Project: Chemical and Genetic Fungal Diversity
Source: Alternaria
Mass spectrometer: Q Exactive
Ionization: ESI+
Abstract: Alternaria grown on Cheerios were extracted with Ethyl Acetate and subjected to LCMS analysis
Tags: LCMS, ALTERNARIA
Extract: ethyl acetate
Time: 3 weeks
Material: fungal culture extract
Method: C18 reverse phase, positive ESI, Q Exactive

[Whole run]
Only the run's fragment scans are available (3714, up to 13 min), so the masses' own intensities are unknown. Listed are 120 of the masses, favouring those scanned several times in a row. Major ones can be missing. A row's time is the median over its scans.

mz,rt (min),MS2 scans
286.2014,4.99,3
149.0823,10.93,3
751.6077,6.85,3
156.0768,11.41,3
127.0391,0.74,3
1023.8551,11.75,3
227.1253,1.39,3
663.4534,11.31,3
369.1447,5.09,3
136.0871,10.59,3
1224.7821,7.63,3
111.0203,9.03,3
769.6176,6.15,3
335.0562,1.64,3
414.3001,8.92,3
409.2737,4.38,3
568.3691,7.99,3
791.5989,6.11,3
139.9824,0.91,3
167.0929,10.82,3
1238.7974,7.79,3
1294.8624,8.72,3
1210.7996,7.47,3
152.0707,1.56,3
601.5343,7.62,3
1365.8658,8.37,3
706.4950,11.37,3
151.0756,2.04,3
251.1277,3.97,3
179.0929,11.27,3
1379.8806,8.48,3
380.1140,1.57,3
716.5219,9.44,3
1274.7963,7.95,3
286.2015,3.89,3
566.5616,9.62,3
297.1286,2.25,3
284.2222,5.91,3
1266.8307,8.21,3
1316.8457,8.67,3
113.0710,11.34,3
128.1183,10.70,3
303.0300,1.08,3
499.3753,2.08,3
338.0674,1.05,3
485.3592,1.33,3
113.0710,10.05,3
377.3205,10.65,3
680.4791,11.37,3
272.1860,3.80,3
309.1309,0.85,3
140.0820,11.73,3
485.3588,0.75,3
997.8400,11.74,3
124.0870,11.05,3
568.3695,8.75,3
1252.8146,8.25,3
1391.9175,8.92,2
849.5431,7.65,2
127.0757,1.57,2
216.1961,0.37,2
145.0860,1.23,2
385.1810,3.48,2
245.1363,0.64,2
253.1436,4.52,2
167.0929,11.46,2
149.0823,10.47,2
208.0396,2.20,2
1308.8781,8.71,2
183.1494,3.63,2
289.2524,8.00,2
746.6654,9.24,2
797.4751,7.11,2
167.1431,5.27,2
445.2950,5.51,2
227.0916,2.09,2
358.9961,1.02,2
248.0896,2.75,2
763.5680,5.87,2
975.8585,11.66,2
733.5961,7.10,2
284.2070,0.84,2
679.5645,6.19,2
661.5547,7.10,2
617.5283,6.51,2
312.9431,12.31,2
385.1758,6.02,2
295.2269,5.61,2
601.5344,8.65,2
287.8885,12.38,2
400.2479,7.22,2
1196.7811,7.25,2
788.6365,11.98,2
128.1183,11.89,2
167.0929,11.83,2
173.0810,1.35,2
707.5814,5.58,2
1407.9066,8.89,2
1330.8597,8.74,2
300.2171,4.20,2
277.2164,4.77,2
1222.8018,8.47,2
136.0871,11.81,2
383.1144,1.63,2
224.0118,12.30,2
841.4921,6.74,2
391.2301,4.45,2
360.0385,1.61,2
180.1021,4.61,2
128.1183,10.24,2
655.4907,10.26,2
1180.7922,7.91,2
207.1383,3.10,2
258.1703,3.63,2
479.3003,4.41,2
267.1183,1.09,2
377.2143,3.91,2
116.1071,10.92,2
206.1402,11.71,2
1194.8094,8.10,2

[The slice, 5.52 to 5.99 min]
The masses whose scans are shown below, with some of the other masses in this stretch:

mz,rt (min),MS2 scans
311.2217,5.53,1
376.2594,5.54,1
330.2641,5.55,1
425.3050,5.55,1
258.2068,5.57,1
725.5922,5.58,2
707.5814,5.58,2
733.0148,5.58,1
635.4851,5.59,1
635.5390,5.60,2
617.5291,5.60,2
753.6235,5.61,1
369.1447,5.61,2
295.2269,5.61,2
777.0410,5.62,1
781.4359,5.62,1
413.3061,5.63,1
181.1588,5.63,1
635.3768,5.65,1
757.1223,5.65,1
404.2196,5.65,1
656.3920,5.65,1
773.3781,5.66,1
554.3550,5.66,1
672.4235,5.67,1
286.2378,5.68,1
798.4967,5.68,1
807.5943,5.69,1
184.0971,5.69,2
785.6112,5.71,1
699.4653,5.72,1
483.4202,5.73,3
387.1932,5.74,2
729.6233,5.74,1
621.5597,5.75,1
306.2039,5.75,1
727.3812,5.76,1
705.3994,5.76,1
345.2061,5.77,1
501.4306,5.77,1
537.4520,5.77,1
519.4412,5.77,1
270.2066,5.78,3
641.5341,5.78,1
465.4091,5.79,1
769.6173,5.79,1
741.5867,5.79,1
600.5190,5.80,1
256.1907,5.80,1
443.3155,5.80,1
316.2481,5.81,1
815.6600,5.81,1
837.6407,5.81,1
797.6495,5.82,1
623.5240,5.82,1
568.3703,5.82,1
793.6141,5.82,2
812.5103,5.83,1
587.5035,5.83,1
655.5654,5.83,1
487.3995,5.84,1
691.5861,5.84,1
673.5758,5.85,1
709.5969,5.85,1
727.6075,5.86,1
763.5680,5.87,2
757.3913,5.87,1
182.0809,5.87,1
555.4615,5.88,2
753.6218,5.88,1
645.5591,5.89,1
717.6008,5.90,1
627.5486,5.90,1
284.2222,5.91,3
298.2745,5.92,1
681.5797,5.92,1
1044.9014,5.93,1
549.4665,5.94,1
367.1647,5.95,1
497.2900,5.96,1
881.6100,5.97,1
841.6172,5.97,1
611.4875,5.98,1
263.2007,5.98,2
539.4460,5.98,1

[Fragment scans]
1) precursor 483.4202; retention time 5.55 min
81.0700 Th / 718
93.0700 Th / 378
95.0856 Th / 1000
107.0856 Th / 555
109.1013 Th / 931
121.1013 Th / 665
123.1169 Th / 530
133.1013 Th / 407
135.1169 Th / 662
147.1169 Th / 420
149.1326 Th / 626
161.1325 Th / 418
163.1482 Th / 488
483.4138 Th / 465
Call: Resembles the [M+H-2H2O]+ spectrum of Protopanaxadiol (CC(C)=CCCC(C)(O)C1CCC2(C)C1C(O)CC1C3(C)CCC(O)C(C)(C)C3CCC12C, m/z 425.3778); the precursor differs by +C3H6O. 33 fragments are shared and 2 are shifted. That gives C33H55O2+. The link is tentative.
Peak formulas, by exact mass:
  163.1482: C12H19+
  161.1325: C12H17+
  149.1326: C11H17+
  109.1013: C8H13+
  107.0856: C8H11+
  95.0856: C7H11+
  93.0700: C7H9+
  81.0700: C6H9+

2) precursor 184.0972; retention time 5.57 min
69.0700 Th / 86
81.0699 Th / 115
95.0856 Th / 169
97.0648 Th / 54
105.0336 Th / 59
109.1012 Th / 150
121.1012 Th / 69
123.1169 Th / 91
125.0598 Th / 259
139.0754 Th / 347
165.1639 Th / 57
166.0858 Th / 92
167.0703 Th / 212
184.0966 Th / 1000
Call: Likely formula C9H13NO3 ([M+H]+, ion C9H14NO3+). Estimated probability 0.89.
Peak formulas, by exact mass:
  184.0966: C9H14NO3+ precursor
  167.0703: C9H11O3+ (NH3 lost)
  166.0858: C9H12NO2+ (H2O lost)
  139.0754: C8H11O2+ (CH3NO lost)
  125.0598: C7H9O2+ (C2H5NO lost)
  109.1012: C8H13+ (CHNO3 lost)
  105.0336: C7H5O+
  97.0648: C6H9O+ (C3H5NO2 lost)
  95.0856: C7H11+ (C2H3NO3 lost)
  81.0699: C6H9+ (C3H5NO3 lost)
  69.0700: C5H9+ (C4H5NO3 lost)
Candidates for C9H13NO3 [M+H]+, with the chance of each:
  19% 3-Aipta, CC(=O)C1=C(O)C(C(C)C)NC1=O
  81% other

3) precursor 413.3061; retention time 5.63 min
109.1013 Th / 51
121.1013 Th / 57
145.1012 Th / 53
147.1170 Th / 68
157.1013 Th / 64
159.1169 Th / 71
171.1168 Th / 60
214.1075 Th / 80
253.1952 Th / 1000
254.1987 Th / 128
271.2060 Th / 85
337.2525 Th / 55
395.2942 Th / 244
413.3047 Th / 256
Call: The ion is C27H41O3+. Estimated probability 0.99. Likely class: Steroids and steroid derivatives.
Peak formulas, by exact mass:
  413.3047: C27H41O3+ precursor
  395.2942: C27H39O2+ (H2O lost)
  337.2525: C24H33O+ (C3H8O2 lost)
  271.2060: C19H27O+ (C8H14O2 lost)
  253.1952: C19H25+ (C8H16O3 lost)
  171.1168: C13H15+
  159.1169: C12H15+
  157.1013: C12H13+
  145.1012: C11H13+
  109.1013: C8H13+

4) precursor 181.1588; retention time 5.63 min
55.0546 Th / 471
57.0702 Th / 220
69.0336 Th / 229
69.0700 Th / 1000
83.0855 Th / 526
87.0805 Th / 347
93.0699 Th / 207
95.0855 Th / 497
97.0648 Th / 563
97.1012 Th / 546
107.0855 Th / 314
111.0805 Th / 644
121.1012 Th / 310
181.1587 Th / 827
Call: The ion is C12H21O+. Estimated probability 0.99.
Peak formulas, by exact mass:
  181.1587: C12H21O+ precursor
  111.0805: C7H11O+ (C5H10 lost)
  107.0855: C8H11+ (C4H10O lost)
  97.1012: C7H13+ (C5H8O lost)
  97.0648: C6H9O+ (C6H12 lost)
  95.0855: C7H11+ (C5H10O lost)
  93.0699: C7H9+ (C5H12O lost)
  87.0805: C5H11O+ (C7H10 lost)
  83.0855: C6H11+ (C6H10O lost)
  69.0700: C5H9+ (C7H12O lost)
  69.0336: C4H5O+ (C8H16 lost)
  57.0702: C4H9+ (C8H12O lost)
  55.0546: C4H7+ (C8H14O lost)

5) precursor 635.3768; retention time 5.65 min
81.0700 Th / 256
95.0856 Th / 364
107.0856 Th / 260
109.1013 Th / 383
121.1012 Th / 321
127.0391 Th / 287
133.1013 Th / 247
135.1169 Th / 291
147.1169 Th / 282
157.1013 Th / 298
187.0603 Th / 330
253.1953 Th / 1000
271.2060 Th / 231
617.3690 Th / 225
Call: Likely formula C35H54O10 ([M+H]+, ion C35H55O10+). Estimated probability 0.94. Likely class: Steroids and steroid derivatives.
Peak formulas, by exact mass:
  617.3690: C35H53O9+ (H2O lost)
  271.2060: C19H27O+
  253.1953: C19H25+
  187.0603: C8H11O5+
  157.1013: C12H13+
  127.0391: C6H7O3+
  109.1013: C8H13+
  107.0856: C8H11+
  95.0856: C7H11+
  81.0700: C6H9+

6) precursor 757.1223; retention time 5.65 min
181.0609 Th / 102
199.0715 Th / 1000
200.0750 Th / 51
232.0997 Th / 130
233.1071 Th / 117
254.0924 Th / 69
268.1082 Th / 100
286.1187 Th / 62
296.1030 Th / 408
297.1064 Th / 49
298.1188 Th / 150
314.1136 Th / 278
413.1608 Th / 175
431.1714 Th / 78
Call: C32H32N6O8S4, seen as [M+H]+. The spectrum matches Verticillin D, c1ccc2c(c1)NC1N3C(=O)C4(C(C)O)SSC3(C(=O)N4C)C(O)C21C12c3ccccc3NC1N1C(=O)C3(C(C)O)SSC1(C(=O)N3C)C2O (MSI level 2). Compound class: Organoheterocyclic compounds / Indoles and derivatives.

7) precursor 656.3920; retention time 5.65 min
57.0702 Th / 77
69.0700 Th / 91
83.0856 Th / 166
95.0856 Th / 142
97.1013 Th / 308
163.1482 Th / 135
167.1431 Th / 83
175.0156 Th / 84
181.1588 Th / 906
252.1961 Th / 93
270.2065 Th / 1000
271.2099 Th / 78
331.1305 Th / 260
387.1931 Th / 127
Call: Formula candidates: C34H59NO9P+ 0.76. The first would be C34H58NO9P as [M+H]+. Assuming C34H59NO9P+: assigned ions: 387.1931 C19H32O6P+, 331.1305 C15H24O6P+, 270.2065 C15H28NO3+, 252.1961 C15H26NO2+, 181.1588 C12H21O+, 175.0156 C6H8O4P+, 167.1431 C11H19O+, 163.1482 C12H19+, 97.1013 C7H13+, 95.0856 C7H11+, 83.0856 C6H11+, 69.0700 C5H9+, 57.0702 C4H9+.

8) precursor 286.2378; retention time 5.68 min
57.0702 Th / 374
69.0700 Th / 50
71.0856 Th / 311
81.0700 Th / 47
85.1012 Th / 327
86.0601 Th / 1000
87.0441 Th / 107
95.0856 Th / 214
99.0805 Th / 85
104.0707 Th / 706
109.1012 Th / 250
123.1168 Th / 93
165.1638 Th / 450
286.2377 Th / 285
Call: The ion is C16H32NO3+. Estimated probability 0.99. Likely class: Carboxylic acids and derivatives.
Peak formulas, by exact mass:
  286.2377: C16H32NO3+ precursor
  165.1638: C12H21+ (C4H11NO3 lost)
  109.1012: C8H13+ (C8H19NO3 lost)
  104.0707: C4H10NO2+ (C12H22O lost)
  99.0805: C6H11O+ (C10H21NO2 lost)
  95.0856: C7H11+ (C9H21NO3 lost)
  87.0441: C4H7O2+ (C12H25NO lost)
  86.0601: C4H8NO+
  85.1012: C6H13+
  81.0700: C6H9+
  71.0856: C5H11+
  69.0700: C5H9+
  57.0702: C4H9+

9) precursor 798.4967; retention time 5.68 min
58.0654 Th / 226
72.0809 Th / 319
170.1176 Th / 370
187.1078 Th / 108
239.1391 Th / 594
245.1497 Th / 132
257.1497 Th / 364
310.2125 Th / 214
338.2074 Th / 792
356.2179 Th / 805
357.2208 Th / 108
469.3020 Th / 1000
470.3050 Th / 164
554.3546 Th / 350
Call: Small ions: 170.1176 C9H16NO2+, 72.0809 C4H10N+, 58.0654 C3H8N+.

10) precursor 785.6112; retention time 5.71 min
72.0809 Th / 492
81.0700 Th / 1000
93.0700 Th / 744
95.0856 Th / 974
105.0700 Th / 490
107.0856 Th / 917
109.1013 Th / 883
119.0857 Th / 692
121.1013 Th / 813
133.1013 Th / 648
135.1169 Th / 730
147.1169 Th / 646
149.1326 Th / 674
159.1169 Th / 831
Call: Small ions: 159.1169 C12H15+, 149.1326 C11H17+, 119.0857 C9H11+, 109.1013 C8H13+, 107.0856 C8H11+, 105.0700 C8H9+, 95.0856 C7H11+, 93.0700 C7H9+, 81.0700 C6H9+, 72.0809 C4H10N+.

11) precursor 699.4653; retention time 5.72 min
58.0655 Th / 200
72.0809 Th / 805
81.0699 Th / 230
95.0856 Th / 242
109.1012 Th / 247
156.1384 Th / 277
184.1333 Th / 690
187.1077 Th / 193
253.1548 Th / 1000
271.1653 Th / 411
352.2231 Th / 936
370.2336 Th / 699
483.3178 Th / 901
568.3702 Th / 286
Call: Ion formula probably C34H63N6O9+. Estimated probability 0.57.
Peak formulas, by exact mass:
  568.3702: C28H50N5O7+ (C6H13NO2 lost)
  483.3178: C24H43N4O6+
  370.2336: C18H32N3O5+
  352.2231: C18H30N3O4+
  271.1653: C13H23N2O4+
  253.1548: C13H21N2O3+
  187.1077: C8H15N2O3+
  184.1333: C10H18NO2+
  156.1384: C9H18NO+
  109.1012: C8H13+
  95.0856: C7H11+
  81.0699: C6H9+
  72.0809: C4H10N+
  58.0655: C3H8N+

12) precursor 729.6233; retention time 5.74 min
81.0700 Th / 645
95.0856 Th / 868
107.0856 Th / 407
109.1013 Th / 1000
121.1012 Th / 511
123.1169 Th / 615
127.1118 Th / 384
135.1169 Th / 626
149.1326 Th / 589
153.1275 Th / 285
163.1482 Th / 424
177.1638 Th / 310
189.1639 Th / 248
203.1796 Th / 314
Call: Formula candidates: C43H85O8+ 0.84. The first would be C43H84O8 as [M+H]+. Assuming C43H85O8+: peaks explained: 203.1796 C15H23+, 189.1639 C14H21+, 177.1638 C13H21+, 163.1482 C12H19+, 153.1275 C10H17O+, 149.1326 C11H17+, 127.1118 C8H15O+, 109.1013 C8H13+, 107.0856 C8H11+, 95.0856 C7H11+, 81.0700 C6H9+.

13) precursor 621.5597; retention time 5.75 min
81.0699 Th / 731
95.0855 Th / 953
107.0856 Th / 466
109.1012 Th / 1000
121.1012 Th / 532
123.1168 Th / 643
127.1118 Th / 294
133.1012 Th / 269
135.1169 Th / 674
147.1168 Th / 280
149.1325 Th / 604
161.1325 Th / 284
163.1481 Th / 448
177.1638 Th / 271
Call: Formula only (level 4): ion C43H73O2+; adduct uncertain.
Peak formulas, by exact mass:
  177.1638: C13H21+
  163.1481: C12H19+
  161.1325: C12H17+
  149.1325: C11H17+
  127.1118: C8H15O+
  109.1012: C8H13+
  107.0856: C8H11+
  95.0855: C7H11+
  81.0699: C6H9+

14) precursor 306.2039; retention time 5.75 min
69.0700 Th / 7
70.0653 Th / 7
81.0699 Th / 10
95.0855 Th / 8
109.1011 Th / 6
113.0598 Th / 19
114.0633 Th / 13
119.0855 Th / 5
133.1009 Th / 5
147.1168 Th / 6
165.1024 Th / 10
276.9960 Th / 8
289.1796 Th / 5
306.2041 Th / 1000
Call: The ion is C16H29NNaO3+. This ion alone may not settle the call. Estimated probability 0.98.
Peak formulas, by exact mass:
  306.2041: C16H29NNaO3+ precursor
  119.0855: C9H11+
  113.0598: C6H9O2+ (C10H20NNaO lost)
  109.1011: C8H13+ (C8H16NNaO3 lost)
  95.0855: C7H11+
  81.0699: C6H9+
  70.0653: C4H8N+
  69.0700: C5H9+

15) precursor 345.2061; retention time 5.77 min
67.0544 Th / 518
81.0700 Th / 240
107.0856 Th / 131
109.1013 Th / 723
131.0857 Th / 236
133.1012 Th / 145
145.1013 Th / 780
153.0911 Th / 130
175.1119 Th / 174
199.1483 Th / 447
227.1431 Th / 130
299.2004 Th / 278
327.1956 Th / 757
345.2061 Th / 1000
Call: The ion is C21H29O4+. Estimated probability 1.00.
Peak formulas, by exact mass:
  345.2061: C21H29O4+ precursor
  327.1956: C21H27O3+ (H2O lost)
  299.2004: C20H27O2+ (CH2O2 lost)
  227.1431: C16H19O+ (C5H10O3 lost)
  199.1483: C15H19+ (C6H10O4 lost)
  175.1119: C12H15O+ (C9H14O3 lost)
  153.0911: C9H13O2+ (C12H16O2 lost)
  145.1013: C11H13+
  131.0857: C10H11+
  109.1013: C8H13+
  107.0856: C8H11+
  81.0700: C6H9+
  67.0544: C5H7+

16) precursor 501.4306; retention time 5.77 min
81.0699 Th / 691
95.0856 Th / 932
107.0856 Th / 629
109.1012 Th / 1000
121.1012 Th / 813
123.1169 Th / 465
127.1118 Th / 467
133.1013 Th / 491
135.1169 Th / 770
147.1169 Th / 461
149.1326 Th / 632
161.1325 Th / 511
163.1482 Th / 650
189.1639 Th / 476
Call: Level 3: related to the [M+H]+ ion of Uvaol, CC1CCC2(CO)CCC3(C)C(=CCC4C5(C)CCC(O)C(C)(C)C5CCC43C)C2C1C, with +C3H6O (+58.0419 Da). (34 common, 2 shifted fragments) Formula C33H56O3, [M+H]+. The link is tentative.
Peak formulas, by exact mass:
  189.1639: C14H21+
  163.1482: C12H19+
  161.1325: C12H17+
  149.1326: C11H17+
  127.1118: C8H15O+
  109.1012: C8H13+
  107.0856: C8H11+
  95.0856: C7H11+
  81.0699: C6H9+

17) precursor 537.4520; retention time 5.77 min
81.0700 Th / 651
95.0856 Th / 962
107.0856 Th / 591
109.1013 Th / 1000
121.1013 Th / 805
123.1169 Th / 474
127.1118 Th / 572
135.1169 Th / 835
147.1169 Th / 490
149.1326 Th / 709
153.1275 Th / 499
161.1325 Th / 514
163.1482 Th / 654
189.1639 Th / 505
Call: Ion formula probably C33H61O5+. This ion alone may not settle the call. Estimated probability 0.75.
Peak formulas, by exact mass:
  189.1639: C14H21+
  163.1482: C12H19+
  161.1325: C12H17+
  153.1275: C10H17O+
  149.1326: C11H17+
  127.1118: C8H15O+
  109.1013: C8H13+
  107.0856: C8H11+
  95.0856: C7H11+
  81.0700: C6H9+

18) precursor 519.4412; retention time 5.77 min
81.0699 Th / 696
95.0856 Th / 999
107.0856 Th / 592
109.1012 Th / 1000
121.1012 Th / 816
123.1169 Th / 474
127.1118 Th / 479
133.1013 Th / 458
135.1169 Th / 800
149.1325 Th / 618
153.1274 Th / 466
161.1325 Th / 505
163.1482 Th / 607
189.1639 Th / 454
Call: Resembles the [M+H]+ spectrum of Panaxadiol (CC1(C)CCCC(C)(C2CCC3(C)C2C(O)CC2C4(C)CCC(O)C(C)(C)C4CCC23C)O1, m/z 461.3989); the precursor differs by +C3H6O. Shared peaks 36, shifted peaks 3. That gives C33H58O4 ([M+H]+). The scaffold is a hypothesis.
Peak formulas, by exact mass:
  189.1639: C14H21+
  163.1482: C12H19+
  161.1325: C12H17+
  153.1274: C10H17O+
  149.1325: C11H17+
  127.1118: C8H15O+
  109.1012: C8H13+
  107.0856: C8H11+
  95.0856: C7H11+
  81.0699: C6H9+

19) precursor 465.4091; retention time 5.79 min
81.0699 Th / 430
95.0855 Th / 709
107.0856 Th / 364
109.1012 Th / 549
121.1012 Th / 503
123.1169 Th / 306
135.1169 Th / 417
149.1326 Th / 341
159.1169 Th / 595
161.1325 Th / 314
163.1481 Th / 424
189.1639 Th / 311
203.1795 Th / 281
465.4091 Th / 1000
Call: Comes out with scan 16, and together they fit one molecule, C33H56O3, as [M+H]+ there and [M+H-2H2O]+ here. The ion is then C33H53O+.
Peak formulas, by exact mass:
  465.4091: C33H53O+ precursor
  203.1795: C15H23+
  189.1639: C14H21+
  163.1481: C12H19+
  161.1325: C12H17+
  159.1169: C12H15+
  149.1326: C11H17+
  109.1012: C8H13+
  107.0856: C8H11+
  95.0855: C7H11+
  81.0699: C6H9+

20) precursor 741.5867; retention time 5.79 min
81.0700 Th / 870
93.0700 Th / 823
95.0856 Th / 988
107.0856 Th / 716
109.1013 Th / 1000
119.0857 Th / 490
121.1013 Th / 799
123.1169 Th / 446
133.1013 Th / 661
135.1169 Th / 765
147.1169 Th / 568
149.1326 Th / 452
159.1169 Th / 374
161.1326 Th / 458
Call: Formula candidates: C43H81O9+ 0.80. The first would be C43H80O9 as [M+H]+. Assuming C43H81O9+: fragments: 161.1326 C12H17+, 159.1169 C12H15+, 149.1326 C11H17+, 119.0857 C9H11+, 109.1013 C8H13+, 107.0856 C8H11+, 95.0856 C7H11+, 93.0700 C7H9+, 81.0700 C6H9+.

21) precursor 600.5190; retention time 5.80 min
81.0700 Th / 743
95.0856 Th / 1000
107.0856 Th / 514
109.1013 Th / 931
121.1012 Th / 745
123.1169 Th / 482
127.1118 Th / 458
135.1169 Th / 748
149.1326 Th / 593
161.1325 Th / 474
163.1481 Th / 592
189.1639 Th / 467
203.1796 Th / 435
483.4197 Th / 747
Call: Ion formula probably C35H70NO6+. This spectrum alone may not be enough to confirm it. Estimated probability 0.69.
Peak formulas, by exact mass:
  483.4197: C33H55O2+
  203.1796: C15H23+
  189.1639: C14H21+
  163.1481: C12H19+
  161.1325: C12H17+
  149.1326: C11H17+
  127.1118: C8H15O+
  109.1013: C8H13+
  107.0856: C8H11+
  95.0856: C7H11+
  81.0700: C6H9+

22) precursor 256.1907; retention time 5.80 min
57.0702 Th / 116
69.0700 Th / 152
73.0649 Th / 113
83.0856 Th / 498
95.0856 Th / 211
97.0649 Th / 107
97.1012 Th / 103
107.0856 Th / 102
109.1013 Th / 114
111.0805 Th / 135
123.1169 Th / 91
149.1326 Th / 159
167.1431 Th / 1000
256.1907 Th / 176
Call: The ion is C14H26NO3+. Estimated probability 1.00.
Peak formulas, by exact mass:
  256.1907: C14H26NO3+ precursor
  167.1431: C11H19O+ (C3H7NO2 lost)
  149.1326: C11H17+ (C3H9NO3 lost)
  111.0805: C7H11O+ (C7H15NO2 lost)
  109.1013: C8H13+ (C6H13NO3 lost)
  107.0856: C8H11+ (C6H15NO3 lost)
  97.1012: C7H13+ (C7H13NO3 lost)
  97.0649: C6H9O+ (C8H17NO2 lost)
  95.0856: C7H11+ (C7H15NO3 lost)
  83.0856: C6H11+ (C8H15NO3 lost)
  73.0649: C4H9O+ (C10H17NO2 lost)
  69.0700: C5H9+ (C9H17NO3 lost)
  57.0702: C4H9+ (C10H17NO3 lost)

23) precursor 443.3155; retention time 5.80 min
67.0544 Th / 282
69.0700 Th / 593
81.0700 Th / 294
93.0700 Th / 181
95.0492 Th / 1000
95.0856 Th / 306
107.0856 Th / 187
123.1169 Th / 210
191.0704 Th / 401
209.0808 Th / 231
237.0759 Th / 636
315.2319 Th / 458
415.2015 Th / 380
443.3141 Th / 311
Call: The ion is C28H43O4+. Estimated probability 0.98.
Peak formulas, by exact mass:
  443.3141: C28H43O4+ precursor
  315.2319: C21H31O2+ (C7H12O2 lost)
  209.0808: C11H13O4+
  191.0704: C11H11O3+
  107.0856: C8H11+
  95.0856: C7H11+
  95.0492: C6H7O+
  93.0700: C7H9+
  81.0700: C6H9+
  69.0700: C5H9+
  67.0544: C5H7+

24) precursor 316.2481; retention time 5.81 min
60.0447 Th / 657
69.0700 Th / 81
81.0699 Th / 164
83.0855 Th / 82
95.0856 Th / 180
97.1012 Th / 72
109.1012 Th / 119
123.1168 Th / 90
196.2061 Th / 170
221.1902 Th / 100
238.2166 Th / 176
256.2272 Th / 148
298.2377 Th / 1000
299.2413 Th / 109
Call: The ion is C17H34NO4+. Estimated probability 0.97.
Peak formulas, by exact mass:
  298.2377: C17H32NO3+ (H2O lost)
  256.2272: C15H30NO2+ (C2H4O2 lost)
  238.2166: C15H28NO+ (C2H6O3 lost)
  221.1902: C15H25O+
  196.2061: C13H26N+ (C4H8O4 lost)
  109.1012: C8H13+
  97.1012: C7H13+
  95.0856: C7H11+
  83.0855: C6H11+
  81.0699: C6H9+
  69.0700: C5H9+
  60.0447: C2H6NO+

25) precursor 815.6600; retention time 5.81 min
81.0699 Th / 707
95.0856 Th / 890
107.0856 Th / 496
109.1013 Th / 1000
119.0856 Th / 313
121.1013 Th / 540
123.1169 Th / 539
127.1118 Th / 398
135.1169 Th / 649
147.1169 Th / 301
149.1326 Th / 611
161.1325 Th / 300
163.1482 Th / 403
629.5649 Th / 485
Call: Small ions: 163.1482 C12H19+, 161.1325 C12H17+, 149.1326 C11H17+, 127.1118 C8H15O+, 119.0856 C9H11+, 109.1013 C8H13+, 107.0856 C8H11+, 95.0856 C7H11+, 81.0699 C6H9+.

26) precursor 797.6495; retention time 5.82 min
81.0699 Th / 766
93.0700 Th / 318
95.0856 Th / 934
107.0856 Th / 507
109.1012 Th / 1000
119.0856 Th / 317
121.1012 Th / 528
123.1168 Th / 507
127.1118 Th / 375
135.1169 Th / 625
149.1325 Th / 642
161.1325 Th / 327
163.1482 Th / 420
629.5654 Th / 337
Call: Small ions: 163.1482 C12H19+, 161.1325 C12H17+, 149.1325 C11H17+, 127.1118 C8H15O+, 119.0856 C9H11+, 109.1012 C8H13+, 107.0856 C8H11+, 95.0856 C7H11+, 93.0700 C7H9+, 81.0699 C6H9+.

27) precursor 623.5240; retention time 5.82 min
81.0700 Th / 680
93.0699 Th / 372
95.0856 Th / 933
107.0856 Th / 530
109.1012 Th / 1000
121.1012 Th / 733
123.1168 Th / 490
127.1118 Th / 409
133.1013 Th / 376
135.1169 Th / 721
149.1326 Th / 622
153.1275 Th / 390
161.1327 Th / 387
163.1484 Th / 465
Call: Formula candidates: C38H71O6+ 0.85. Assuming C38H71O6+: fragments: 163.1484 C12H19+, 161.1327 C12H17+, 153.1275 C10H17O+, 149.1326 C11H17+, 127.1118 C8H15O+, 109.1012 C8H13+, 107.0856 C8H11+, 95.0856 C7H11+, 93.0699 C7H9+, 81.0700 C6H9+.

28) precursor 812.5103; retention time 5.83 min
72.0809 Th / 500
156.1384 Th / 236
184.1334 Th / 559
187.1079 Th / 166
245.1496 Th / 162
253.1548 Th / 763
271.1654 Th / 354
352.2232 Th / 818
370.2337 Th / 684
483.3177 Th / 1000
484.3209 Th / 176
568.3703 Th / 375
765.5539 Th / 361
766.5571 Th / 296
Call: Small ions: 156.1384 C9H18NO+, 72.0809 C4H10N+.

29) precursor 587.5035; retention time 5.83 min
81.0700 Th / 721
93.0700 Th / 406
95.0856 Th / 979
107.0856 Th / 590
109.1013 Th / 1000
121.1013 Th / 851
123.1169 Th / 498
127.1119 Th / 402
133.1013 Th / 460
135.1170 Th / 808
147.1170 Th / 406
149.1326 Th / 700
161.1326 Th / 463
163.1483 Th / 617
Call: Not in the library, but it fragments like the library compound (CC(=O)OC(C)(C)C1CCC(C)(C2CCC3(C)C2CCC2C4(C)CCC(O)C(C)(C)C4CCC23C)O1) offset by +84.0939 = +C6H12. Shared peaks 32, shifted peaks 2. That gives C38H66O4 ([M+H]+). The scaffold is a hypothesis.
Peak formulas, by exact mass:
  163.1483: C12H19+
  161.1326: C12H17+
  149.1326: C11H17+
  127.1119: C8H15O+
  109.1013: C8H13+
  107.0856: C8H11+
  95.0856: C7H11+
  93.0700: C7H9+
  81.0700: C6H9+

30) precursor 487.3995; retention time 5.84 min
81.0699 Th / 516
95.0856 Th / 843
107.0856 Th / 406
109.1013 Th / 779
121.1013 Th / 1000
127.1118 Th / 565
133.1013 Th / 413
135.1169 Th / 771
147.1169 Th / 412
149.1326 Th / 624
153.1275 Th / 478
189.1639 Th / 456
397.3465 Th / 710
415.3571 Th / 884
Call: Likely formula C28H54O6 ([M+H]+, ion C28H55O6+). Estimated probability 0.91. Likely class: Prenol lipids.
Peak formulas, by exact mass:
  415.3571: C28H47O2+
  397.3465: C28H45O+
  189.1639: C14H21+
  153.1275: C10H17O+
  149.1326: C11H17+
  127.1118: C8H15O+
  109.1013: C8H13+
  107.0856: C8H11+
  95.0856: C7H11+
  81.0699: C6H9+

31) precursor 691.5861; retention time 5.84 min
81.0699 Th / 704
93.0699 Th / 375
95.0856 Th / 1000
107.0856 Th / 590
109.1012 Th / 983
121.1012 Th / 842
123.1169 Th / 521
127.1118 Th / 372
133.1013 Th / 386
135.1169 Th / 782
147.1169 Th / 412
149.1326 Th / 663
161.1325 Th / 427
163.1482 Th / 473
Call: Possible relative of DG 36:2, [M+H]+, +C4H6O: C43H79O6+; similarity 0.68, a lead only. Formula candidates: C43H79O6+ 0.60. The first would be C43H78O6 as [M+H]+. Assuming C43H79O6+: fragment formulas: 163.1482 C12H19+, 161.1325 C12H17+, 149.1326 C11H17+, 127.1118 C8H15O+, 109.1012 C8H13+, 107.0856 C8H11+, 95.0856 C7H11+, 93.0699 C7H9+, 81.0699 C6H9+.

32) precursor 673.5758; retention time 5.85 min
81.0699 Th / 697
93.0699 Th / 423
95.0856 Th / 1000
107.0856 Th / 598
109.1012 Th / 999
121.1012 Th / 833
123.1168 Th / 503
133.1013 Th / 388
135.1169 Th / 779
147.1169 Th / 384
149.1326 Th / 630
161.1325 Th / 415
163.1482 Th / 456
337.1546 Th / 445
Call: Ion formula probably C38H77N2O7+. This ion alone may not settle the call. Estimated probability 0.51.
Peak formulas, by exact mass:
  163.1482: C12H19+
  161.1325: C12H17+
  149.1326: C11H17+
  109.1012: C8H13+
  107.0856: C8H11+
  95.0856: C7H11+
  93.0699: C7H9+
  81.0699: C6H9+

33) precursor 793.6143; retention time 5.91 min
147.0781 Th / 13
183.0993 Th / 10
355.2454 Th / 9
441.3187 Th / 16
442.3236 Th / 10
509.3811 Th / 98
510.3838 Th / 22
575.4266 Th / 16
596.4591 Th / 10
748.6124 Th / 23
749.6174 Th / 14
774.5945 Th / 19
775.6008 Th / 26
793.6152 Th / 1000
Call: No annotation.

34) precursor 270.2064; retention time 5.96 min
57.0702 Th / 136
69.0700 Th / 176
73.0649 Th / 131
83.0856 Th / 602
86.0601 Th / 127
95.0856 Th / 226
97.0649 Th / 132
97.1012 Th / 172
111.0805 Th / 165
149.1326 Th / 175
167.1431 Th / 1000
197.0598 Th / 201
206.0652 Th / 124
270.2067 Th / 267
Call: The ion is C15H28NO3+. Estimated probability 0.96.
Peak formulas, by exact mass:
  270.2067: C15H28NO3+ precursor
  167.1431: C11H19O+ (C4H9NO2 lost)
  149.1326: C11H17+ (C4H11NO3 lost)
  111.0805: C7H11O+ (C8H17NO2 lost)
  97.1012: C7H13+ (C8H15NO3 lost)
  97.0649: C6H9O+ (C9H19NO2 lost)
  95.0856: C7H11+ (C8H17NO3 lost)
  86.0601: C4H8NO+ (C11H20O2 lost)
  83.0856: C6H11+ (C9H17NO3 lost)
  73.0649: C4H9O+ (C11H19NO2 lost)
  69.0700: C5H9+
  57.0702: C4H9+

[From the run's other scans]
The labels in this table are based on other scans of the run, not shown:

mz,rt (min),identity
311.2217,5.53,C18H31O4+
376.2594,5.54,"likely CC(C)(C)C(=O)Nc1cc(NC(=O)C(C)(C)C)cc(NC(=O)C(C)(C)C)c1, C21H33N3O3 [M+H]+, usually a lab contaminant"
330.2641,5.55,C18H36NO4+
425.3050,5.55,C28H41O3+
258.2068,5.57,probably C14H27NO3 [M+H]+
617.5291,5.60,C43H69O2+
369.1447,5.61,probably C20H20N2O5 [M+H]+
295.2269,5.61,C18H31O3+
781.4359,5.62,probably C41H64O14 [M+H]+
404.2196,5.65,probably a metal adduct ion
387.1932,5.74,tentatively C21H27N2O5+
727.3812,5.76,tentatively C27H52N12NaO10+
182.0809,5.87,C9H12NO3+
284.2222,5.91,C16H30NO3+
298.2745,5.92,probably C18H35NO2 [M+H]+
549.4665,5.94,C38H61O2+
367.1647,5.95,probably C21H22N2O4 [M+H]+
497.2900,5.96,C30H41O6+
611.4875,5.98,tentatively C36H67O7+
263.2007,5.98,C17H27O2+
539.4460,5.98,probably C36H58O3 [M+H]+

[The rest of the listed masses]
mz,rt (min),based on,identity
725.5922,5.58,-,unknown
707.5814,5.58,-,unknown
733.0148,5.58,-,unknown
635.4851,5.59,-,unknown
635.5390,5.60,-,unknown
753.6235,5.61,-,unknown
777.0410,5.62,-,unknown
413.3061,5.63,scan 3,C27H41O3+
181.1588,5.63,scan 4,C12H21O+
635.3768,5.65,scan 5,probably C35H54O10 [M+H]+
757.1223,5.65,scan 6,"putatively Verticillin D, C32H32N6O8S4 [M+H]+"
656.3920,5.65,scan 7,unknown
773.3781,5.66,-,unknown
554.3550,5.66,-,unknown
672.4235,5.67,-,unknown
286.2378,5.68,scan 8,C16H32NO3+
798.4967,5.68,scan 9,unknown
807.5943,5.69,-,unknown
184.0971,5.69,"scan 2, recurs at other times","probably C9H13NO3 [M+H]+ (perhaps background, or a peak's tail)"
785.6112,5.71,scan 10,unknown
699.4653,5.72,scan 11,tentatively C34H63N6O9+
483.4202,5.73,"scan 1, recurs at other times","C33H55O2+ (perhaps background, or a peak's tail)"
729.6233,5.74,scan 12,unknown
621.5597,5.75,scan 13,C43H73O2+
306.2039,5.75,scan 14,probably C16H29NNaO3+
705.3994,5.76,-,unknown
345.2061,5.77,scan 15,C21H29O4+
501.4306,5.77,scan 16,probably C33H56O3 [M+H]+
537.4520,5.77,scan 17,tentatively C33H61O5+
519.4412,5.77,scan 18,probably C33H58O4 [M+H]+
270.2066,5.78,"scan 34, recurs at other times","C15H28NO3+ (perhaps background, or a peak's tail)"
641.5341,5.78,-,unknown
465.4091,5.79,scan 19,tentatively C33H53O+
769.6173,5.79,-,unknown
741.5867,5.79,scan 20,unknown
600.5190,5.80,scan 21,tentatively C35H70NO6+
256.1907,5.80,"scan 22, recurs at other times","C14H26NO3+ (perhaps background, or a peak's tail)"
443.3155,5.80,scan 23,C28H43O4+
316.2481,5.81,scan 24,C17H34NO4+
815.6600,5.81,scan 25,unknown
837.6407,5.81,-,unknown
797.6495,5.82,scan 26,unknown
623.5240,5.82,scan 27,unknown
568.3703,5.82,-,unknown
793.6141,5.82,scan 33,unknown
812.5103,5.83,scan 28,unknown
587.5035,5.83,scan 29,probably C38H66O4 [M+H]+
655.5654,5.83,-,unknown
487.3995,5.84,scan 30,probably C28H54O6 [M+H]+
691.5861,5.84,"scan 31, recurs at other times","unknown (perhaps background, or a peak's tail)"
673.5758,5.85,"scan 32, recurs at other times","tentatively C38H77N2O7+ (perhaps background, or a peak's tail)"
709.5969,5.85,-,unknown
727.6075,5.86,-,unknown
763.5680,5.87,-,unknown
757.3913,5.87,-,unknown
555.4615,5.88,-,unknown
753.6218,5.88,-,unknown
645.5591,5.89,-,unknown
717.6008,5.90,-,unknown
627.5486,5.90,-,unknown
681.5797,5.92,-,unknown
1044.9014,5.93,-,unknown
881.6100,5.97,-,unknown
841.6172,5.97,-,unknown